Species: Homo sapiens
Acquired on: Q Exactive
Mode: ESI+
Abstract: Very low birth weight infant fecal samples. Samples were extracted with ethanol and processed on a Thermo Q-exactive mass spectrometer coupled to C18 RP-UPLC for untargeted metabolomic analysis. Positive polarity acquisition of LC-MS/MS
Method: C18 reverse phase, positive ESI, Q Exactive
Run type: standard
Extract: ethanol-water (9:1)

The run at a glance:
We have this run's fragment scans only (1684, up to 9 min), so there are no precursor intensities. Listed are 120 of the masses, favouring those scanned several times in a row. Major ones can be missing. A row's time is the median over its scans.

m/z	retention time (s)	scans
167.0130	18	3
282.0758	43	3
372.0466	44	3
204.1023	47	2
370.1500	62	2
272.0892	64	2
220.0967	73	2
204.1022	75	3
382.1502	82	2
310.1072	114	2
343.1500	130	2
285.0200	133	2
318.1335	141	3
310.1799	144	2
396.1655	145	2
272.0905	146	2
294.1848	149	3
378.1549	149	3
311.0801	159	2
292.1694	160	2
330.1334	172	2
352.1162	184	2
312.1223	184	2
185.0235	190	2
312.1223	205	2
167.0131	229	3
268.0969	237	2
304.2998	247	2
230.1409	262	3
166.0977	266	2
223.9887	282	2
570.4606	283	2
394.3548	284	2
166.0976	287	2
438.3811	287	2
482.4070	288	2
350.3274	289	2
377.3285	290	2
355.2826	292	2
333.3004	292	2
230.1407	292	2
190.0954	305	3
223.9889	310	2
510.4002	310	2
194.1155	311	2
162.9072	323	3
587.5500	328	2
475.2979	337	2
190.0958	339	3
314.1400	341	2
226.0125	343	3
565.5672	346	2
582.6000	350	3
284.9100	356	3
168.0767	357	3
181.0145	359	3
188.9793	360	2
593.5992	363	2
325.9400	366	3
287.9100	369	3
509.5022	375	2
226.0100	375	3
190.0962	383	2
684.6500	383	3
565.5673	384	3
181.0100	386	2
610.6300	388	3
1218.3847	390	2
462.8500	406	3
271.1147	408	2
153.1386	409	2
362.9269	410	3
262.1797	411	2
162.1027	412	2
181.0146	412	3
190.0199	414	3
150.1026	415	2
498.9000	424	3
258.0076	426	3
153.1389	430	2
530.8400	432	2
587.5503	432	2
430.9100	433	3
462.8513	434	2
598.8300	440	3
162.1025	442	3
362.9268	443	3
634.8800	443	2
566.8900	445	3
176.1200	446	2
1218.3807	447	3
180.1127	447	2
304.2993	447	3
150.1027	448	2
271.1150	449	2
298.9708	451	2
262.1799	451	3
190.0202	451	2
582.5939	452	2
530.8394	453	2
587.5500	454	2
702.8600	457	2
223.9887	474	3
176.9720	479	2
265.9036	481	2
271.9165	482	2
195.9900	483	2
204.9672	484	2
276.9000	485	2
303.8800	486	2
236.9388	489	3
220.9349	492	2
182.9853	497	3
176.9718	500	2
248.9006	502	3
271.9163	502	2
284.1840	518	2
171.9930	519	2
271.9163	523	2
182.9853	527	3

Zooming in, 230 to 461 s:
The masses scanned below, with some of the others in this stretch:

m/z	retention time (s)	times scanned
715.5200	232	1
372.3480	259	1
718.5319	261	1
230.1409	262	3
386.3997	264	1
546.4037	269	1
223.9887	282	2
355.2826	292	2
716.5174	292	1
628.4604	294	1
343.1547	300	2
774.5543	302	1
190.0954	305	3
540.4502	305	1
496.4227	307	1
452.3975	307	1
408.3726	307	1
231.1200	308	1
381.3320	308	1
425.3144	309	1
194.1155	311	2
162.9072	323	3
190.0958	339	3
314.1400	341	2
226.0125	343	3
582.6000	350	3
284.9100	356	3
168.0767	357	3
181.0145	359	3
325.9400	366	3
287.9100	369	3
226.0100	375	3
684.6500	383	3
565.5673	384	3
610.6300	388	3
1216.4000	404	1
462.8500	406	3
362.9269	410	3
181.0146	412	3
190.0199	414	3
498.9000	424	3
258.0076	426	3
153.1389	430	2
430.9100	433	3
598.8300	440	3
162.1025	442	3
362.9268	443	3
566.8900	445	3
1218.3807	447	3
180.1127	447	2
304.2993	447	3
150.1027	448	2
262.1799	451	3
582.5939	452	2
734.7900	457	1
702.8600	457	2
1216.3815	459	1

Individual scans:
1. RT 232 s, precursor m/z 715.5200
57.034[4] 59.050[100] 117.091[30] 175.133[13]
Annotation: C36H74O13, seen as [M+H]+; assigned to PPG (12), CC(O)COC(C)COC(C)COC(C)COC(C)COC(C)COC(C)COC(C)COC(C)COC(C)COC(C)COC(C)CO.
Peak assignments:
  175.133 = C9H19O3+
  117.091 = C6H13O2+
  59.050 = C3H7O+
  57.034 = C3H5O+
Structure candidates for C36H74O13 [M+H]+, most likely first:
  PPG (12), CC(O)COC(C)COC(C)COC(C)COC(C)COC(C)COC(C)COC(C)COC(C)COC(C)COC(C)COC(C)CO, p=0.95
  something else, p=0.05

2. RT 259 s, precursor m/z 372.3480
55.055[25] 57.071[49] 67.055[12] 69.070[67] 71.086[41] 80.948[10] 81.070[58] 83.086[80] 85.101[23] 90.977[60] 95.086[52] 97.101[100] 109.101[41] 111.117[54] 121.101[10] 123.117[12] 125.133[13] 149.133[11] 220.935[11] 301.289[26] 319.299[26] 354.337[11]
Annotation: Ion formula C22H46NO3+; adduct and structure open.
Peak assignments:
  354.337 = C22H44NO2+ (loss of H2O)
  319.299 = C22H39O+ (loss of 2 H2O + NH3)
  301.289 = C22H37+
  149.133 = C11H17+
  125.133 = C9H17+
  123.117 = C9H15+
  121.101 = C9H13+
  111.117 = C8H15+
  109.101 = C8H13+
  97.101 = C7H13+
  95.086 = C7H11+
  85.101 = C6H13+
  83.086 = C6H11+
  81.070 = C6H9+
  71.086 = C5H11+
  69.070 = C5H9+
  67.055 = C5H7+
  57.071 = C4H9+
  55.055 = C4H7+

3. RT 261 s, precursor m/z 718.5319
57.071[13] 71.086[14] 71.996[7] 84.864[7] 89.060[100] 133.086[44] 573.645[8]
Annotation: Likely formula C35H72O13 ([M+NH4]+, ion C35H76NO13+).
Peak assignments:
  133.086 = C6H13O3+
  89.060 = C4H9O2+
  71.086 = C5H11+
  57.071 = C4H9+
Structure candidates for C35H72O13 [M+NH4]+, most likely first:
  CCCCCCCCCCCOCCOCCOCCOCCOCCOCCOCCOCCOCCOCCOCCOCCO, p=0.48
  something else, p=0.52

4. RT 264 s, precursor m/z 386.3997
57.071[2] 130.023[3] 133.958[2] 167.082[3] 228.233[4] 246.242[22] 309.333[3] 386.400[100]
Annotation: Ion formula C24H52NO2+; adduct and structure open.
Peak assignments:
  386.400 = precursor
  246.242 = C14H32NO2+ (loss of C10H20)
  228.233 = C14H30NO+ (loss of C10H22O)
  57.071 = C4H9+

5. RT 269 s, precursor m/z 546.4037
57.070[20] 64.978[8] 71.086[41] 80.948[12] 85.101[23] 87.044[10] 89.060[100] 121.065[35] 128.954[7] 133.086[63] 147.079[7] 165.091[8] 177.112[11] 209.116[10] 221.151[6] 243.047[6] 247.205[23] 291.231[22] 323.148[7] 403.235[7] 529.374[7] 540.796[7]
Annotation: Likely formula C29H52O8 ([M+NH4]+, ion C29H56NO8+).
Peak assignments:
  529.374 = C29H53O8+ (loss of NH3)
  403.235 = C20H35O8+ (loss of C9H21N)
  291.231 = C19H31O2+
  247.205 = C17H27O+
  209.116 = C12H17O3+
  165.091 = C10H13O2+
  147.079 = C10H11O+
  121.065 = C8H9O+
  87.044 = C4H7O2+
  85.101 = C6H13+
  71.086 = C5H11+
  57.070 = C4H9+
Structure candidates for C29H52O8 [M+NH4]+, most likely first:
  CCCCCCCCCc1ccc(OCCOCCOCCOCCOCCOCCOCCO)cc1, p=0.49
  CCCCCCC(C)(C)c1ccc(OCCOCCOCCOCCOCCOCCOCCO)cc1, p=0.06
  CCC(C)CCC(CC)c1ccc(OCCOCCOCCOCCOCCOCCOCCO)cc1, p=0.05
  CC(C)CCCCCCc1ccc(OCCOCCOCCOCCOCCOCCOCCO)cc1, p=0.03
  something else, p=0.37

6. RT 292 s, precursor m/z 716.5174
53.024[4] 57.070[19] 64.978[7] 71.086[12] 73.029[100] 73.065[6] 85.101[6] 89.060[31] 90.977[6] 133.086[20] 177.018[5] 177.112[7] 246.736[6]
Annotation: Likely formula C35H70O13 ([M+NH4]+, ion C35H74NO13+).
Peak assignments:
  177.112 = C8H17O4+
  177.018 = C9H5O4+
  133.086 = C6H13O3+
  89.060 = C4H9O2+
  85.101 = C6H13+
  73.065 = C4H9O+
  73.029 = C3H5O2+
  71.086 = C5H11+
  57.070 = C4H9+
Structure candidates for C35H70O13 [M+NH4]+, most likely first:
  CCCCCCCCOCCOCCOCCOCCOCCOCCOCCOCCOCCOCCOCCC(=O)OC(C)(C)C, p=0.08
  CCCCCCCCCCCCOCCOCCOCCOCCOCCOCCOCCOCCOCCOCCOCCC(=O)O, p=0.03
  something else, p=0.89

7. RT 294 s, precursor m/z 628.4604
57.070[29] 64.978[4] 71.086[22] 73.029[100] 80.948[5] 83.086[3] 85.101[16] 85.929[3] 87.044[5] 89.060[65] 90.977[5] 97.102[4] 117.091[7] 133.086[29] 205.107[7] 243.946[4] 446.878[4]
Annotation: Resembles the [M+NH4]+ spectrum of Polidocanol (CCCCCCCCCCCCOCCOCCOCCOCCOCCOCCOCCOCCOCCO, m/z 600.4681); the precursor differs by +CO. That gives C31H62O11 ([M+NH4]+). The link is tentative.
Peak assignments:
  205.107 = C9H17O5+
  133.086 = C6H13O3+
  117.091 = C6H13O2+
  97.102 = C7H13+
  89.060 = C4H9O2+
  87.044 = C4H7O2+
  85.101 = C6H13+
  83.086 = C6H11+
  73.029 = C3H5O2+
  71.086 = C5H11+
  57.070 = C4H9+

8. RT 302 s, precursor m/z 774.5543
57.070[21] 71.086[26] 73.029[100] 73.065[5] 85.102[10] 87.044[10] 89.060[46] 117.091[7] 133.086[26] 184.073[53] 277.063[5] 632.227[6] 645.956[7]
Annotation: Fragments with one fitting formula: 89.060 C4H9O2+, 87.044 C4H7O2+, 85.102 C6H13+, 73.065 C4H9O+, 73.029 C3H5O2+, 71.086 C5H11+, 57.070 C4H9+. Often a marker: 89.060 (polyethylene glycol unit); isomers are possible. No confident formula. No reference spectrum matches.

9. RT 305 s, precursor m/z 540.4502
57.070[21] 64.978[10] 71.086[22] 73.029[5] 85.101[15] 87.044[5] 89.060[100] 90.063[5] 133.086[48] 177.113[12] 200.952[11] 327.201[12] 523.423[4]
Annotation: Tentatively CCCCCCCCCCCCCCOCCOCCOCCOCCOCCOCCOCCO or a related isomer (C28H58O8, [M+NH4]+). Class: Organooxygen compounds.
Peak assignments:
  523.423 = C28H59O8+ (loss of NH3)
  327.201 = C14H31O8+
  87.044 = C4H7O2+
  85.101 = C6H13+
  73.029 = C3H5O2+
  71.086 = C5H11+
  57.070 = C4H9+

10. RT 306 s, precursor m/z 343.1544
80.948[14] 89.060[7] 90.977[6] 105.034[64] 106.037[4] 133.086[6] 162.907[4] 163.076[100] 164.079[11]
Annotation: [M+H]+ of C20H22O5; best candidate, uncertain: Di(propylene glycol) dibenzoate, CC(COCC(C)OC(=O)c1ccccc1)OC(=O)c1ccccc1.
Peak assignments:
  163.076 = C10H11O2+ (loss of C10H12O3)
  105.034 = C7H5O+
Structure candidates for C20H22O5 [M+H]+, most likely first:
  Di(propylene glycol) dibenzoate, CC(COCC(C)OC(=O)c1ccccc1)OC(=O)c1ccccc1, p=0.60
  2-(2-benzoyloxypropoxy)propyl benzoate, CC(COC(=O)c1ccccc1)OCC(C)OC(=O)c1ccccc1, p=0.11
  3-(3-benzoyloxypropoxy)propyl benzoate, O=C(OCCCOCCCOC(=O)c1ccccc1)c1ccccc1, p=0.10
  2-(1-benzoyloxypropan-2-yloxy)propyl benzoate, CC(COC(=O)c1ccccc1)OC(C)COC(=O)c1ccccc1, p=0.09
  something else, p=0.10

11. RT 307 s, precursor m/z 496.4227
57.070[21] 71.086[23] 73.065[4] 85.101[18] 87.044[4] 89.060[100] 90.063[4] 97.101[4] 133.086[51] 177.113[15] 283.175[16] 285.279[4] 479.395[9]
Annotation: Tentatively 3,6,9,12,15,18-Hexaoxadotriacontan-1-ol, CCCCCCCCCCCCCCOCCOCCOCCOCCOCCOCCO or a related isomer (C26H54O7, [M+NH4]+).
Peak assignments:
  479.395 = C26H55O7+ (loss of NH3)
  283.175 = C12H27O7+
  97.101 = C7H13+
  85.101 = C6H13+
  73.065 = C4H9O+
  71.086 = C5H11+
  57.070 = C4H9+

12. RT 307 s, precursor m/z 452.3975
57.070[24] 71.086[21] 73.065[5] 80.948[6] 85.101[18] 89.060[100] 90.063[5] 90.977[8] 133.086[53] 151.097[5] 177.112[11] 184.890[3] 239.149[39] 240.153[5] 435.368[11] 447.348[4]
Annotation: Tentatively CCCCCCCCCCCCCCOCCOCCOCCOCCOCCO or a related isomer (C24H50O6, [M+NH4]+).
Peak assignments:
  435.368 = C24H51O6+ (loss of NH3)
  239.149 = C10H23O6+
  151.097 = C6H15O4+
  85.101 = C6H13+
  73.065 = C4H9O+
  71.086 = C5H11+
  57.070 = C4H9+

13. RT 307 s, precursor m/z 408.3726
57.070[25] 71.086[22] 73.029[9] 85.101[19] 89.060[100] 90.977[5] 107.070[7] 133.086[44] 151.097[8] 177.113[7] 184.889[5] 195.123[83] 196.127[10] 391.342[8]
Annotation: Fragments with one fitting formula: 107.070 C4H11O3+, 89.060 C4H9O2+, 85.101 C6H13+, 73.029 C3H5O2+, 71.086 C5H11+, 57.070 C4H9+. Often a marker: 89.060 (polyethylene glycol unit); isomers are possible. No confident formula. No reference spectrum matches.

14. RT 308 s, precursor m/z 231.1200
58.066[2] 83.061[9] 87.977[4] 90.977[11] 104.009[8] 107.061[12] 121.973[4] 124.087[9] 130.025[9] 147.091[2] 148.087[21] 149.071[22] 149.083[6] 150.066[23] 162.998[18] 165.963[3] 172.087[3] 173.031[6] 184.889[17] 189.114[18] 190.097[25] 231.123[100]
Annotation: Fragments with one fitting formula: 147.091 C9H11N2+, 107.061 C6H7N2+, 83.061 C4H7N2+. No confident formula. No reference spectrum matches.

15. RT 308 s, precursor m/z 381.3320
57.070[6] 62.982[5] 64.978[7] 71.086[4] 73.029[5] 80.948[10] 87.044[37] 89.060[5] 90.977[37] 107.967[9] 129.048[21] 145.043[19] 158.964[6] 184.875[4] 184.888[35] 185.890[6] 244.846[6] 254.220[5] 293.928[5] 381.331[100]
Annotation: Best ion formula, uncertain: C19H45N2O5+. Another ion of the same compound would help confirm this.

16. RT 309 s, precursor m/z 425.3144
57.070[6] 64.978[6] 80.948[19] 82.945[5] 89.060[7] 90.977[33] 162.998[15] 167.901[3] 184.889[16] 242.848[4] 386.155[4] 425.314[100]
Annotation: Ion formula C25H42N2NaO2+; adduct and structure open. Another ion of the same compound would help confirm this.

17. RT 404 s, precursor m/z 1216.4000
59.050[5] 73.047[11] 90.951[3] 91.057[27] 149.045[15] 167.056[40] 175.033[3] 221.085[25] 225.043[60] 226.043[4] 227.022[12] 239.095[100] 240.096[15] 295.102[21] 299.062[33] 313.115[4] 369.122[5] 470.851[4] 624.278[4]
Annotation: Reads as siloxane background ion.

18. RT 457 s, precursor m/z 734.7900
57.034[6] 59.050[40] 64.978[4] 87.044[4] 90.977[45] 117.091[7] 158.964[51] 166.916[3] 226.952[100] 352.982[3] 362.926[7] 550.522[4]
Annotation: Fragments with one fitting formula: 59.050 C3H7O+, 57.034 C3H5O+. No confident formula. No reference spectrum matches.

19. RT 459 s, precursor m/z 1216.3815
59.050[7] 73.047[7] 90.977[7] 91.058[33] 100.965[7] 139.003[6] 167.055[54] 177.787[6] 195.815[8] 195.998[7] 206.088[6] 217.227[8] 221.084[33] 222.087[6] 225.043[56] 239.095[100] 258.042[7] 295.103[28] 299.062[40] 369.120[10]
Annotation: Reads as siloxane background ion.

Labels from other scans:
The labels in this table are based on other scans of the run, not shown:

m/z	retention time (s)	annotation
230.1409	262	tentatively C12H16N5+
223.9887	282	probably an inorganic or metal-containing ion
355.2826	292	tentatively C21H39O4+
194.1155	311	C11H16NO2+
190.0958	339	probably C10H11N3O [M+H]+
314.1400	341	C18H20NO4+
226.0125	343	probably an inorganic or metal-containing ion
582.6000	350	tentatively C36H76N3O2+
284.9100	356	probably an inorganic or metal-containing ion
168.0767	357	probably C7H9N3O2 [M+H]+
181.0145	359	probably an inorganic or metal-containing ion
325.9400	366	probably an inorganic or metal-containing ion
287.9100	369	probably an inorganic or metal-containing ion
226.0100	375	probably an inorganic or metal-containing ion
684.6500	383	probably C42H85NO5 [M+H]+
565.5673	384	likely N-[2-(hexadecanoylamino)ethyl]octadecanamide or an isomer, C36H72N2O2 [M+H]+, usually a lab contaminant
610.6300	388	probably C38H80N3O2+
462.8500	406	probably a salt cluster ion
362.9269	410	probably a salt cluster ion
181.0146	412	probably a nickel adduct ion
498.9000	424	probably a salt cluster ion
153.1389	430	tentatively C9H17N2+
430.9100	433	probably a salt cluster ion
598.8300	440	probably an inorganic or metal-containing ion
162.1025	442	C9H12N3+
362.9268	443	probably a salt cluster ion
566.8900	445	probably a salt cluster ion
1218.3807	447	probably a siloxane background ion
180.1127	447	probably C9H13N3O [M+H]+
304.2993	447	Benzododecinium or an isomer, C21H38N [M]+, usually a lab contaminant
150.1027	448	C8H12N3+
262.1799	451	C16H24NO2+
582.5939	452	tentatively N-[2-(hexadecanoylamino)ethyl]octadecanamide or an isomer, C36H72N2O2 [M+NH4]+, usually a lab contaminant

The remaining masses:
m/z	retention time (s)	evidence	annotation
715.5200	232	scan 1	PPG (12), C36H74O13 [M+H]+, usually a lab contaminant
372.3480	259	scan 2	C22H46NO3+
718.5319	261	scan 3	probably C35H72O13 [M+NH4]+, in a PEG-type series, so probably a contaminant
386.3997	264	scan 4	C24H52NO2+
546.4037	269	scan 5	probably C29H52O8 [M+NH4]+, in a PEG-type series, so probably a contaminant
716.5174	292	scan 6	probably C35H70O13 [M+NH4]+
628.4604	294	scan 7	probably C31H62O11 [M+NH4]+
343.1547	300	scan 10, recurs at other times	tentatively Di(propylene glycol) dibenzoate, C20H22O5 [M+H]+, usually a lab contaminant (perhaps background, or a peak's tail)
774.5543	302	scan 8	unknown
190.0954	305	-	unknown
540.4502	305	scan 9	tentatively CCCCCCCCCCCCCCOCCOCCOCCOCCOCCOCCOCCO or an isomer, C28H58O8 [M+NH4]+, usually a lab contaminant
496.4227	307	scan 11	tentatively 3,6,9,12,15,18-Hexaoxadotriacontan-1-ol or an isomer, C26H54O7 [M+NH4]+, usually a lab contaminant
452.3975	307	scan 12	tentatively CCCCCCCCCCCCCCOCCOCCOCCOCCOCCO or an isomer, C24H50O6 [M+NH4]+, usually a lab contaminant
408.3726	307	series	probably a PEG-type polymer or detergent, in a series with steps of C2H4O
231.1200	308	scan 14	unknown
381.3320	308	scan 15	tentatively C19H45N2O5+
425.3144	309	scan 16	probably C25H42N2NaO2+
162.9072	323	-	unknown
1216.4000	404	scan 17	probably a siloxane background ion
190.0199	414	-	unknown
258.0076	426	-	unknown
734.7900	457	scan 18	unknown
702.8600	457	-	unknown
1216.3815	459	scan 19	probably a siloxane background ion